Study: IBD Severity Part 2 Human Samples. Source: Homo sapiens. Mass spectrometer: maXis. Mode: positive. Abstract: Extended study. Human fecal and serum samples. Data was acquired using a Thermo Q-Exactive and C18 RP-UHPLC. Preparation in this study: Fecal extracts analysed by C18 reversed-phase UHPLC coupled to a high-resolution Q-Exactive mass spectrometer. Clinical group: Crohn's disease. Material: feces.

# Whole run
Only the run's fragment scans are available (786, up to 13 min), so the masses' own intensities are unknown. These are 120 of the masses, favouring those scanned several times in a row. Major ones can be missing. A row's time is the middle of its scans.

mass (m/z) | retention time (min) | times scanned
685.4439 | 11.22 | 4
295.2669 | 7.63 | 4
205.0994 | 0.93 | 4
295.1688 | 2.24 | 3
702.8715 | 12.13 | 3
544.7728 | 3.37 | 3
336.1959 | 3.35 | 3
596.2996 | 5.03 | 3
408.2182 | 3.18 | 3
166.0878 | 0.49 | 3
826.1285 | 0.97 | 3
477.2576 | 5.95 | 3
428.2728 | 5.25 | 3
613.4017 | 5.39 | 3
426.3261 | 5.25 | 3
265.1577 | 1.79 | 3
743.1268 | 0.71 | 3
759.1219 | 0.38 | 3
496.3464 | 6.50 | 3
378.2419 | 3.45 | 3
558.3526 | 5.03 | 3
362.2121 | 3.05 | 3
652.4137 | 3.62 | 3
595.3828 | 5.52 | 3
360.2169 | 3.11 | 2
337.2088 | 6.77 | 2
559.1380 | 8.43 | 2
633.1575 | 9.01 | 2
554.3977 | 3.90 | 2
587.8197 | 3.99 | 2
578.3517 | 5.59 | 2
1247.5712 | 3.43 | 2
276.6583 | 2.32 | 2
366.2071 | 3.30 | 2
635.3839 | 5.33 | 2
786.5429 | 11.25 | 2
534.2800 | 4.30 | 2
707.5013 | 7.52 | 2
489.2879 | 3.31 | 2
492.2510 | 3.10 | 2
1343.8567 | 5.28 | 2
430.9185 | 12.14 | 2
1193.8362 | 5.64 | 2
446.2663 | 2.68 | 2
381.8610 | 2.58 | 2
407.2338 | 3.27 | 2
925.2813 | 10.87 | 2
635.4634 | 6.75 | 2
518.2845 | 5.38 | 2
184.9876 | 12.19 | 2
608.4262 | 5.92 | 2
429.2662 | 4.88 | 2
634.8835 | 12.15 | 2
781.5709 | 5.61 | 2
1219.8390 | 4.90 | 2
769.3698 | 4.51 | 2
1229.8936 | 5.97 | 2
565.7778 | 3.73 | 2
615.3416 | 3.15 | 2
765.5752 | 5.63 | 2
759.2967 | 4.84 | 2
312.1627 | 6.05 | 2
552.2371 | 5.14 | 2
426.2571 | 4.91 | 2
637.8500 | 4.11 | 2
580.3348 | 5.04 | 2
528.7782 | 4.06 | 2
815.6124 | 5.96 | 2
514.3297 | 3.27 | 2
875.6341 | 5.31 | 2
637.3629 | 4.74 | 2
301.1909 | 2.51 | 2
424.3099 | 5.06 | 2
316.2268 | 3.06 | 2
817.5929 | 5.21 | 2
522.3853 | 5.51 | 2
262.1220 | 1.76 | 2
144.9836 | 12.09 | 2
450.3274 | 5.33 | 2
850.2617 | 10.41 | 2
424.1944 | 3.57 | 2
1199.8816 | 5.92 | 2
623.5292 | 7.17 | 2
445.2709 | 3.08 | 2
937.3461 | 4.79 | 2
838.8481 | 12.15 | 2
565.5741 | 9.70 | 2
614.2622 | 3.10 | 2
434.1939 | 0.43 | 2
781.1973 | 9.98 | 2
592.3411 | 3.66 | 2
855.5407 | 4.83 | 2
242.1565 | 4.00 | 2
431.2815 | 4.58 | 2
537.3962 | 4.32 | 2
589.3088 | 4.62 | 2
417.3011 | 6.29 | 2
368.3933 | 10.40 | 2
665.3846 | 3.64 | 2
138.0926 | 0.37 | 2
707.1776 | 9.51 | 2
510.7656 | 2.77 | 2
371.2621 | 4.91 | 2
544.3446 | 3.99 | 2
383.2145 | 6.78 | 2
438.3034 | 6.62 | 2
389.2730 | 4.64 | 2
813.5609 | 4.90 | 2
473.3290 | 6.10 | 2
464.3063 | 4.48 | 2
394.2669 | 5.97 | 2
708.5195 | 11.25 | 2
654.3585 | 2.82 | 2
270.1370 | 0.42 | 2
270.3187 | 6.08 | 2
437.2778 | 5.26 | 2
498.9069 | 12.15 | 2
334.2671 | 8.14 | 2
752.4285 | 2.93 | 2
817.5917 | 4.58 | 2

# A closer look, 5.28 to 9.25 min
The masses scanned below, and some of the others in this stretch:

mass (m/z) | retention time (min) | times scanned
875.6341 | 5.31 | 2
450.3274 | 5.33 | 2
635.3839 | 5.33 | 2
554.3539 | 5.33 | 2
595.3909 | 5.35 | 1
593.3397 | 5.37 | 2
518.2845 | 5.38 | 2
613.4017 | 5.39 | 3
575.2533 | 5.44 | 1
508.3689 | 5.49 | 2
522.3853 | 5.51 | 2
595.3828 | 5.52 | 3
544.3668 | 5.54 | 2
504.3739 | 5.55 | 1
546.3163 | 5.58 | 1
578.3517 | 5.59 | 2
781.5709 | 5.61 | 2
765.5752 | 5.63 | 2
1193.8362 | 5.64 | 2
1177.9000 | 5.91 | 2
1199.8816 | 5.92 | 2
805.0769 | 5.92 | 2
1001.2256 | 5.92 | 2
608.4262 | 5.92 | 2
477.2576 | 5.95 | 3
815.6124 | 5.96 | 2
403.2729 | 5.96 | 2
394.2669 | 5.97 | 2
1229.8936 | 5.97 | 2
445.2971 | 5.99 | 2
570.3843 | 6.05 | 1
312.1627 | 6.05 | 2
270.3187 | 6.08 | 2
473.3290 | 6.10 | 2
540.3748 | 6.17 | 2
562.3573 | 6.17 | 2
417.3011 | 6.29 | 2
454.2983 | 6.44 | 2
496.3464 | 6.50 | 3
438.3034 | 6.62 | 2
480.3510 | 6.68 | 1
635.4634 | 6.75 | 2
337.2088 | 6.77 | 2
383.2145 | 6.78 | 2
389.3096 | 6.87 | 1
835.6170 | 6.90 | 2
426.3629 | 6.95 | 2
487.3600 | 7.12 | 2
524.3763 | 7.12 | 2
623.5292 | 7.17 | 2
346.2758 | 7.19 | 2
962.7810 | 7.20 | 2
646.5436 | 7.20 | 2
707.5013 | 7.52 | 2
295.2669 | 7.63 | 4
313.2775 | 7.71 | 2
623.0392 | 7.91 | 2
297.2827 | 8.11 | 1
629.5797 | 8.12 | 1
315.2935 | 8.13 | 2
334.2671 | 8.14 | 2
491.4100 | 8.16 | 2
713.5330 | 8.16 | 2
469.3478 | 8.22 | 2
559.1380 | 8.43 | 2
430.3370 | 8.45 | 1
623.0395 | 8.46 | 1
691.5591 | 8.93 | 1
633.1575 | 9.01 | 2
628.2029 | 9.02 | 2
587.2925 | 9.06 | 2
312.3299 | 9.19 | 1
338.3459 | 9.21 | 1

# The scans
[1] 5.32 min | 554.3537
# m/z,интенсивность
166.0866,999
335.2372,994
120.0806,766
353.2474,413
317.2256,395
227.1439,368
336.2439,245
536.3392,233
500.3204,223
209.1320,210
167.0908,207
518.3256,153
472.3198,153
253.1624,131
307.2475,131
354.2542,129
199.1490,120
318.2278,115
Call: C33H48NO6+; most likely C33H47NO6 as [M+H]+. No structure assigned. Estimated probability 0.87. Class: Steroids and steroid derivatives.
Ranked candidates for C33H47NO6 [M+H]+: CC(CCC(=O)NC(Cc1ccccc1)C(=O)O)C1CCC2C3C(=O)CC4CC(O)CCC4(C)C3CC(O)C12C (in silico) 20%; other 80%
Peak formulas, by exact mass: 536.3392 C33H46NO5+ (loss of H2O); 518.3256 C33H44NO4+ (loss of 2 H2O); 472.3198 C32H42NO2+; 353.2474 C24H33O2+; 317.2256 C24H29+; 307.2475 C16H35O5+; 253.1624 C11H25O6+; 227.1439 C16H19O+; 209.1320 C16H17+; 199.1490 C15H19+; 166.0866 C9H12NO2+; 120.0806 C8H10N+

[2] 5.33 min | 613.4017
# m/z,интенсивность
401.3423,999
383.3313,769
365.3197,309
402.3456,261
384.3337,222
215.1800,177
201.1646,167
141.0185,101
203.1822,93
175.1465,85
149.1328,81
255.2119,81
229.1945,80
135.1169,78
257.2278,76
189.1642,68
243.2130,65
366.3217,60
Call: C33H57O10+; most likely C33H56O10 as [M+H]+. No structure assigned. Estimated probability 0.89. Class: Steroids and steroid derivatives.
Peak formulas, by exact mass: 401.3423 C27H45O2+; 383.3313 C27H43O+; 257.2278 C19H29+; 255.2119 C19H27+; 229.1945 C17H25+; 215.1800 C16H23+; 201.1646 C15H21+; 189.1642 C14H21+; 175.1465 C13H19+; 149.1328 C11H17+; 141.0185 C6H5O4+; 135.1169 C10H15+

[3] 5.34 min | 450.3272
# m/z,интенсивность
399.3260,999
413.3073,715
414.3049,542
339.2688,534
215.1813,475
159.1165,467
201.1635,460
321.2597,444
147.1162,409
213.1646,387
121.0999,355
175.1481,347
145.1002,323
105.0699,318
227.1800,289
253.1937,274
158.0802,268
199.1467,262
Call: Composition C26H44NO5+; not identified further. Estimated probability 1.00. Class: Steroids and steroid derivatives.
Peak formulas, by exact mass: 339.2688 C24H35O+; 227.1800 C17H23+; 213.1646 C16H21+; 201.1635 C15H21+; 199.1467 C15H19+; 175.1481 C13H19+; 159.1165 C12H15+; 158.0802 C7H12NO3+; 147.1162 C11H15+; 145.1002 C11H13+; 121.0999 C9H13+; 105.0699 C8H9+

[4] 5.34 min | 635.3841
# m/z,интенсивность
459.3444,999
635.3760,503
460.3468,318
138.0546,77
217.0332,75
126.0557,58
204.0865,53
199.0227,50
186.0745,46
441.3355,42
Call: Elutes with scan 2, and together they fit one molecule, C33H56O10, as [M+H]+ there and [M+Na]+ here. So this ion is probably C33H56NaO10+.
Ranked candidates for C33H56O10 [M+Na]+: cholestane-3,7,12,25-tetrol-3-glucuronide, CC(CCCC(C)(C)O)C1CCC2C3C(O)CC4CC(OC5OC(C(=O)O)C(O)C(O)C5O)CCC4(C)C3CC(O)C12C 14%; CC(C)CC(CC(C)C1CCC2C3C(O)CC4CC(O)CCC4(C)C3CC(O)C12C)OC1OC(C(=O)O)C(O)C(O)C1O 3%; other 83%
Peak formulas, by exact mass: 635.3760 C33H56NaO10+ (precursor); 199.0227 C8H7O6+

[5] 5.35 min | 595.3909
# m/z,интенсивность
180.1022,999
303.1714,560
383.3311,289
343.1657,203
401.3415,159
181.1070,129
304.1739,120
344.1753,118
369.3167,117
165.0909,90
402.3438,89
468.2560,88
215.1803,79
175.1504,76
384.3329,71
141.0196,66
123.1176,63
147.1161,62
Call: Ion formula probably C33H55O9+. This ion alone may not settle the call. Much of the strong signal is not assigned to this ion.

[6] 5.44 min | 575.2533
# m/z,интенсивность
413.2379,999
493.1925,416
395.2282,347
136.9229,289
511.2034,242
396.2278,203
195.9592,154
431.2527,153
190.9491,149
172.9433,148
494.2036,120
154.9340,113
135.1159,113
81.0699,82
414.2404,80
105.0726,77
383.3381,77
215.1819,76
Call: Ion formula probably C34H36N2NaO5+. This ion alone may not settle the call.

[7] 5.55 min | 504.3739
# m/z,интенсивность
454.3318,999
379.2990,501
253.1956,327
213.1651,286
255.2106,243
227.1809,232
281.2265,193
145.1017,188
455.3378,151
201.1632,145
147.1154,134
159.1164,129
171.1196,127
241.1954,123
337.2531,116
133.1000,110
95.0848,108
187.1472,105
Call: Ion formula probably C30H50NO5+. Estimated probability 0.54.
Peak formulas, by exact mass: 454.3318 C29H44NO3+; 379.2990 C27H39O+; 281.2265 C21H29+; 255.2106 C19H27+; 253.1956 C19H25+; 241.1954 C18H25+; 227.1809 C17H23+; 213.1651 C16H21+; 201.1632 C15H21+; 187.1472 C14H19+; 159.1164 C12H15+; 147.1154 C11H15+; 145.1017 C11H13+; 133.1000 C10H13+; 95.0848 C7H11+

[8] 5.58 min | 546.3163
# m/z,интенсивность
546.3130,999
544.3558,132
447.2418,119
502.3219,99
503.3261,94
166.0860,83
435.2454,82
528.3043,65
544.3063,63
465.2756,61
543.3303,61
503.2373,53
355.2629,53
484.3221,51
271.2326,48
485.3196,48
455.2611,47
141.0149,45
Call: Ion formula probably C29H49KNO6+. This ion alone may not settle the call.

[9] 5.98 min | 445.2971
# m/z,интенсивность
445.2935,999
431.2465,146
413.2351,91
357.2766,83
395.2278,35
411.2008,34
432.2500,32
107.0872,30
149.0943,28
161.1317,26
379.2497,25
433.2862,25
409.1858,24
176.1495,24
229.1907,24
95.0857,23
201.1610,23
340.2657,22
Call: Ion formula probably C27H41O5+. This ion alone may not settle the call.

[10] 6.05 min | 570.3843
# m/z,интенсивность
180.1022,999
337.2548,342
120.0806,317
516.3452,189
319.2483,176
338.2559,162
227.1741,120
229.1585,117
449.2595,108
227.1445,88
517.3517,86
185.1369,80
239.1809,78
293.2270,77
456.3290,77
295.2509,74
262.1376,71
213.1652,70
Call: Ion formula probably C34H52NO6+. Estimated probability 0.57. Class: Steroids and steroid derivatives.
Ranked candidates for C34H51NO6 [M+H]+: COC(=O)C(Cc1ccccc1)NC(=O)CCC(C)C1CCC2C3C(O)CC4CC(O)CCC4(C)C3CC(O)C12C 44%; other 56%
Peak formulas, by exact mass: 517.3517 C31H49O6+ (loss of C3H3N); 516.3452 C34H46NO3+ (loss of 3 H2O); 319.2483 C17H35O5+; 293.2270 C22H29+; 239.1809 C18H23+; 229.1585 C16H21O+; 213.1652 C16H21+; 180.1022 C10H14NO2+; 120.0806 C8H10N+

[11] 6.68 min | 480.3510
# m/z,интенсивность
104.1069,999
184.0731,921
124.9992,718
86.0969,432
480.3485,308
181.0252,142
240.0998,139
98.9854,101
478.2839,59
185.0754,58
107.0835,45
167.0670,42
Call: C24H51NO6P+; most likely C24H50NO6P as [M+H]+. No structure assigned. Estimated probability 0.98. Class: Glycerophospholipids.
Peak formulas, by exact mass: 181.0252 C5H10O5P+; 124.9992 C2H6O4P+; 107.0835 C8H11+; 104.1069 C5H14NO+; 98.9854 H4O4P+; 86.0969 C5H12N+

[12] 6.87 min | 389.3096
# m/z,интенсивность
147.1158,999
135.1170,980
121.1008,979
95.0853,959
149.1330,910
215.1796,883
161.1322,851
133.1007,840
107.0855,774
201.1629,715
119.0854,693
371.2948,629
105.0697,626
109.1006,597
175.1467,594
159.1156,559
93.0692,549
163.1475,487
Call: Composition C25H41O3+; not identified further. Estimated probability 1.00. Class: Steroids and steroid derivatives.
Peak formulas, by exact mass: 371.2948 C25H39O2+ (loss of H2O); 215.1796 C16H23+ (loss of C9H18O3); 201.1629 C15H21+ (loss of C10H20O3); 175.1467 C13H19+; 163.1475 C12H19+; 161.1322 C12H17+; 159.1156 C12H15+; 149.1330 C11H17+; 147.1158 C11H15+; 135.1170 C10H15+; 133.1007 C10H13+; 121.1008 C9H13+; 119.0854 C9H11+; 109.1006 C8H13+; 107.0855 C8H11+; 105.0697 C8H9+; 95.0853 C7H11+; 93.0692 C7H9+

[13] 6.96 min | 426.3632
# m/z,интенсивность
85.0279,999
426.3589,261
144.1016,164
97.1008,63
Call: Composition C25H48NO4+; not identified further. Estimated probability 1.00. Class: Fatty Acyls.
Peak formulas, by exact mass: 426.3589 C25H48NO4+ (precursor); 144.1016 C7H14NO2+; 97.1008 C7H13+; 85.0279 C4H5O2+

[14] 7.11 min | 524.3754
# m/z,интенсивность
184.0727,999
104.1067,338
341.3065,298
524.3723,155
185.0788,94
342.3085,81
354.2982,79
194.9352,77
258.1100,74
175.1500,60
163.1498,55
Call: Composition C26H55NO7P+; not identified further. Estimated probability 1.00. Class: Glycerophospholipids.
Peak formulas, by exact mass: 524.3723 C26H55NO7P+ (precursor); 354.2982 C21H40NO3+; 104.1067 C5H14NO+

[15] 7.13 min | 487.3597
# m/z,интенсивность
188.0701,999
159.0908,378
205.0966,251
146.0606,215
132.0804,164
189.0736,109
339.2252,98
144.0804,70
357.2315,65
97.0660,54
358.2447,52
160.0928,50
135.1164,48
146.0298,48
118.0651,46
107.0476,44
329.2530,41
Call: C29H47N2O4+; most likely C29H46N2O4 as [M+H]+. No structure assigned. Estimated probability 0.97. Class: Carboxylic acids and derivatives.
Ranked candidates for C29H46N2O4 [M+H]+: CCCCCCC(O)CCCCCCCCCCC(=O)NC(Cc1c[nH]c2ccccc12)C(=O)O (in silico) 9%; CCCCCCCCCC(O)CCCCCCCC(=O)NC(Cc1c[nH]c2ccccc12)C(=O)O (in silico) 6%; CCCCCCCC(O)CCCCCCCCCC(=O)NC(Cc1c[nH]c2ccccc12)C(=O)O (in silico) 5%; other 80%
Peak formulas, by exact mass: 339.2252 C18H31N2O4+ (loss of C11H16); 205.0966 C11H13N2O2+; 188.0701 C11H10NO2+; 159.0908 C10H11N2+; 146.0606 C9H8NO+; 144.0804 C10H10N+; 135.1164 C10H15+; 132.0804 C9H10N+; 118.0651 C8H8N+; 107.0476 C7H7O+; 97.0660 C6H9O+

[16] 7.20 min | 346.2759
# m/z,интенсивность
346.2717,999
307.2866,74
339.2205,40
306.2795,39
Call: Composition C20H37NNaO2+; not identified further. This ion alone may not settle the call. Estimated probability 0.90.
Peak formulas, by exact mass: 346.2717 C20H37NNaO2+ (precursor); 306.2795 C20H36NO+ (loss of HNaO)

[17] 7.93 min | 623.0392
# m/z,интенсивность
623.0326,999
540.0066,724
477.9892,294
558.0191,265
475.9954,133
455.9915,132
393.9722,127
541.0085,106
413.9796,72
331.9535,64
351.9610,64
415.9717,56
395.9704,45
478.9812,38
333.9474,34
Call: Reads as inorganic or metal-containing ion. This scan alone may not settle the call. Estimated probability 0.75.

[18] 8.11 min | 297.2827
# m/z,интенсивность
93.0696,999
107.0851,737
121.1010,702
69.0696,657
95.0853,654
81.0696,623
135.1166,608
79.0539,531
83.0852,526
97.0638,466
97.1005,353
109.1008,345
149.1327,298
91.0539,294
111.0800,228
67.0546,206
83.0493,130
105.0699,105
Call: Composition C19H37O2+; not identified further. Estimated probability 1.00. Class: Fatty Acyls.
Peak formulas, by exact mass: 149.1327 C11H17+; 135.1166 C10H15+; 121.1010 C9H13+; 111.0800 C7H11O+ (loss of C12H26O); 109.1008 C8H13+ (loss of C11H24O2); 107.0851 C8H11+; 105.0699 C8H9+; 97.1005 C7H13+; 97.0638 C6H9O+; 95.0853 C7H11+; 93.0696 C7H9+; 91.0539 C7H7+; 83.0852 C6H11+; 83.0493 C5H7O+; 81.0696 C6H9+; 79.0539 C6H7+; 69.0696 C5H9+; 67.0546 C5H7+

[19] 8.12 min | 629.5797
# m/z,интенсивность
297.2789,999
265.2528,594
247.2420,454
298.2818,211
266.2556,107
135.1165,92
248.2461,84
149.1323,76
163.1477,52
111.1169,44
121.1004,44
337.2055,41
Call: Composition C38H77O6+; not identified further. This scan alone may not settle the call. Estimated probability 0.91.
Peak formulas, by exact mass: 297.2789 C19H37O2+; 265.2528 C18H33O+; 247.2420 C18H31+; 163.1477 C12H19+; 149.1323 C11H17+; 135.1165 C10H15+; 121.1004 C9H13+; 111.1169 C8H15+

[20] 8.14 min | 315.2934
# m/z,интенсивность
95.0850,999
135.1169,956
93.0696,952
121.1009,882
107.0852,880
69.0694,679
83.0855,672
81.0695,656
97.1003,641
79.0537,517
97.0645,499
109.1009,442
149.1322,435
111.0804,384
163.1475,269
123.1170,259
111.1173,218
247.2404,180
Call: C19H39O3+; most likely C19H38O3 as [M+H]+. No structure assigned. Estimated probability 0.92.
Peak formulas, by exact mass: 247.2404 C18H31+; 163.1475 C12H19+; 149.1322 C11H17+; 135.1169 C10H15+; 123.1170 C9H15+; 121.1009 C9H13+; 111.1173 C8H15+; 111.0804 C7H11O+; 109.1009 C8H13+; 107.0852 C8H11+; 97.1003 C7H13+; 97.0645 C6H9O+; 95.0850 C7H11+; 93.0696 C7H9+; 83.0855 C6H11+; 81.0695 C6H9+; 79.0537 C6H7+; 69.0694 C5H9+

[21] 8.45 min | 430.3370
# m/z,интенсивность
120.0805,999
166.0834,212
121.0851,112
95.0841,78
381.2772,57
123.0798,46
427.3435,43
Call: A weak lead: FA 18:1 amide of phenylalanine, C27H43NO3, [M+H]+. Estimated probability 0.52.
Peak formulas, by exact mass: 381.2772 C26H37O2+; 166.0834 C9H12NO2+; 123.0798 C8H11O+; 120.0805 C8H10N+; 95.0841 C7H11+

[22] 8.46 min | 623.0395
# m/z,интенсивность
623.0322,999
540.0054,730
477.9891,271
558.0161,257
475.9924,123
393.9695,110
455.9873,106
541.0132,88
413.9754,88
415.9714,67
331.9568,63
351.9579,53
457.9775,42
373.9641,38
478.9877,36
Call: Reads as inorganic or metal-containing ion. This scan alone may not settle the call. Estimated probability 0.74.

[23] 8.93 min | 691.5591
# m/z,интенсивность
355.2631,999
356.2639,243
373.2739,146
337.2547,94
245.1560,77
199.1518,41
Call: C42H75O7+; most likely C42H74O7 as [M+H]+. No structure assigned. Estimated probability 0.83.
Ranked candidates for C42H74O7 [M+H]+: CCCCCCC(O)CCCCCCCCCCC(=O)OC1CCC2(C)C(C1)CC(O)C1C2CC(O)C2(C)C(C(C)CCC(=O)O)CCC12 (in silico) 17%; CCCCCCC(CCCCCCCCCCC(=O)O)OC(=O)CCC(C)C1CCC2C3C(O)CC4CC(O)CCC4(C)C3CC(O)C12C (in silico) 4%; other 79%
Peak formulas, by exact mass: 373.2739 C24H37O3+; 355.2631 C24H35O2+

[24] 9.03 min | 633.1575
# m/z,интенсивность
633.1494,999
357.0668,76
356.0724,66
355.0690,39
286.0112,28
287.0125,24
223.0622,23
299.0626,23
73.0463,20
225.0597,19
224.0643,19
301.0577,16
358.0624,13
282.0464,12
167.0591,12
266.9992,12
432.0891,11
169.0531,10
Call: Reads as siloxane background ion. This scan alone may not settle the call. Estimated probability 0.92.

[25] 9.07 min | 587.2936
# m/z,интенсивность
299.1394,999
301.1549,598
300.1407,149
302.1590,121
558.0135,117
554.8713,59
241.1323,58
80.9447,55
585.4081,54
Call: C33H39N4O6+; most likely C33H38N4O6 as [M+H]+. No structure assigned. Estimated probability 0.72. Class: Tetrapyrroles and derivatives.
Ranked candidates for C33H38N4O6 [M+H]+: C=CC1=C(C)C(=O)NC1=Cc1[nH]c(Cc2[nH]c(CC3=NC(=O)C(CC)=C3C)c(C)c2CCC(=O)O)c(CCC(=O)O)c1C 42%; other 58%
Peak formulas, by exact mass: 241.1323 C15H17N2O+

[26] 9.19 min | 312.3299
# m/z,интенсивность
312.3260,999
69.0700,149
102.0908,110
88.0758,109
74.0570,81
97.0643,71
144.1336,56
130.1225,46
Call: Ion formula probably C20H42NO+. This scan alone may not settle the call. Estimated probability 0.52.
Ranked candidates for C20H41NO [M+H]+: Icosanamide, CCCCCCCCCCCCCCCCCCCC(N)=O 13%; 4-hexadecylmorpholine, CCCCCCCCCCCCCCCCN1CCOCC1 4%; other 83%
Peak formulas, by exact mass: 312.3260 C20H42NO+ (precursor); 130.1225 C7H16NO+ (loss of C13H26); 102.0908 C5H12NO+; 97.0643 C6H9O+; 88.0758 C4H10NO+; 69.0700 C5H9+

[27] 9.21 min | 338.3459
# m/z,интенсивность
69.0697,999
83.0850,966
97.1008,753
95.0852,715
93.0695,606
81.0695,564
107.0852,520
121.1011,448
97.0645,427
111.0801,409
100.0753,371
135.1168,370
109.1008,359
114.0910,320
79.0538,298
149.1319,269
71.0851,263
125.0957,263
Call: Probably FA 22:1 amide, C22H43NO, as [M+H]+. Estimated probability 0.82.
Peak formulas, by exact mass: 149.1319 C11H17+; 135.1168 C10H15+; 125.0957 C8H13O+; 121.1011 C9H13+; 114.0910 C6H12NO+; 111.0801 C7H11O+; 109.1008 C8H13+; 107.0852 C8H11+; 100.0753 C5H10NO+; 97.1008 C7H13+; 97.0645 C6H9O+; 95.0852 C7H11+; 93.0695 C7H9+; 83.0850 C6H11+; 81.0695 C6H9+; 79.0538 C6H7+; 71.0851 C5H11+; 69.0697 C5H9+

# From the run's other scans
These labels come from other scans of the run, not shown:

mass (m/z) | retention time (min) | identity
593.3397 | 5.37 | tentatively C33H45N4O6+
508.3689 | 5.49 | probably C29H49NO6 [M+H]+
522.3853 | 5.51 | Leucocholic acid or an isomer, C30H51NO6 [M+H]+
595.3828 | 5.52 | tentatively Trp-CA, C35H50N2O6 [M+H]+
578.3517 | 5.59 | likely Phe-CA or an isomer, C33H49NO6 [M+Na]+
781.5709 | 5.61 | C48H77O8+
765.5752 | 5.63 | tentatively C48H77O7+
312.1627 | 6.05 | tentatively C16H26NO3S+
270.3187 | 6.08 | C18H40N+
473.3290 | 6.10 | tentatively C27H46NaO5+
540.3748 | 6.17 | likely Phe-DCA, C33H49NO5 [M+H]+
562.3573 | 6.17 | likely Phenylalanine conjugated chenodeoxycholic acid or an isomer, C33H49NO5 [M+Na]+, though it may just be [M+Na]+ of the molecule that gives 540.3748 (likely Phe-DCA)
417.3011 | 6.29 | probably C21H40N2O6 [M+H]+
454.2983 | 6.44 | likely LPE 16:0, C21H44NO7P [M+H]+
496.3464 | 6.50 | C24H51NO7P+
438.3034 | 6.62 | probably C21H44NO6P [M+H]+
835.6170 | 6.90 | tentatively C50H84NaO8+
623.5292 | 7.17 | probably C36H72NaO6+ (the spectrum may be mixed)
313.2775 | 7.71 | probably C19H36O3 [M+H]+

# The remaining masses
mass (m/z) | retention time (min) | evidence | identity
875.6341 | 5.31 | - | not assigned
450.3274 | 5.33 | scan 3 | C26H44NO5+
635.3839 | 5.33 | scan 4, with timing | probably [M+Na]+ of the molecule that gives 613.4017 (C33H56O10)
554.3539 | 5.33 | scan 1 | probably C33H47NO6 [M+H]+
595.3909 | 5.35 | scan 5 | tentatively C33H55O9+ (the spectrum may be mixed)
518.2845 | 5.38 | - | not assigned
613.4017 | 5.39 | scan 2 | probably C33H56O10 [M+H]+
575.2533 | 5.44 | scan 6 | tentatively C34H36N2NaO5+
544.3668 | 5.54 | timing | probably [M+Na]+ of the molecule that gives 522.3853 (Leucocholic acid or an isomer)
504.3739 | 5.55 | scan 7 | tentatively C30H50NO5+
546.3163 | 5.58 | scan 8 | tentatively C29H49KNO6+
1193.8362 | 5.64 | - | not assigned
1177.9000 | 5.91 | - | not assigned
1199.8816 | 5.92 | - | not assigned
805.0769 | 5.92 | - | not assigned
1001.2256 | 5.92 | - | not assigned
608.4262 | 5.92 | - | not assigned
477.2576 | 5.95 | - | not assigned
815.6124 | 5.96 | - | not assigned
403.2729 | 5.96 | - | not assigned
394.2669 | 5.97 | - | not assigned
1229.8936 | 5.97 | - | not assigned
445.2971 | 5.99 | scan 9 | tentatively C27H41O5+
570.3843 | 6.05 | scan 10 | tentatively C34H52NO6+
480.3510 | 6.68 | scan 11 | probably C24H50NO6P [M+H]+
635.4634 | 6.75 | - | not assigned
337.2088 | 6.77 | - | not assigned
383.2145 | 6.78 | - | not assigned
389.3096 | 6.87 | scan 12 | C25H41O3+
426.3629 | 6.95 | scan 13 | C25H48NO4+
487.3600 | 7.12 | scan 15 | probably C29H46N2O4 [M+H]+
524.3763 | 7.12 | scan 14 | C26H55NO7P+
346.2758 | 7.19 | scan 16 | probably C20H37NNaO2+
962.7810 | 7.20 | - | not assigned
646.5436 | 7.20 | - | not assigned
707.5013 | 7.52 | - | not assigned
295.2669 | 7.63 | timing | probably [M+H-H2O]+ of the molecule that gives 313.2775 (C19H36O3)
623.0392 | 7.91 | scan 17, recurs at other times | probably an inorganic or metal-containing ion (perhaps background, or a peak's tail)
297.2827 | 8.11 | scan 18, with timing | probably [M+H-H2O]+ of the molecule that gives 315.2935 (C19H38O3)
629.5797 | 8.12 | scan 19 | probably C38H77O6+
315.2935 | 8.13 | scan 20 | probably C19H38O3 [M+H]+
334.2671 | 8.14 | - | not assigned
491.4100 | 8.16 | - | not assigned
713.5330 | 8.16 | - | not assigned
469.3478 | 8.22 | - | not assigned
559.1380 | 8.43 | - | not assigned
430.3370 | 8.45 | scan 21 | tentatively FA 18:1 amide of phenylalanine, C27H43NO3 [M+H]+
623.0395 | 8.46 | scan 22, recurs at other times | probably an inorganic or metal-containing ion (perhaps background, or a peak's tail)
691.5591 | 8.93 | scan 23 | probably C42H74O7 [M+H]+
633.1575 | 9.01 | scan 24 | probably a siloxane background ion
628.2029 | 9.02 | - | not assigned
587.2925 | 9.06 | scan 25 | probably C33H38N4O6 [M+H]+
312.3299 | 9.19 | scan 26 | tentatively C20H42NO+
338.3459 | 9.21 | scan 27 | likely FA 22:1 amide, C22H43NO [M+H]+, usually a lab contaminant

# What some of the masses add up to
- At 5.39 min, 2 masses probably come from one molecule, C33H56O10: 613.4017 [M+H]+ and 635.3839 [M+Na]+.
- At 5.51 min, 2 masses probably come from one molecule, Leucocholic acid or an isomer (C30H51NO6): 522.3853 [M+H]+ and 544.3668 [M+Na]+.
- At 7.71 min, 2 masses probably come from one molecule, C19H36O3: 313.2775 [M+H]+ and 295.2669 [M+H-H2O]+.
- At 8.13 min, 2 masses probably come from one molecule, C19H38O3: 315.2935 [M+H]+ and 297.2827 [M+H-H2O]+.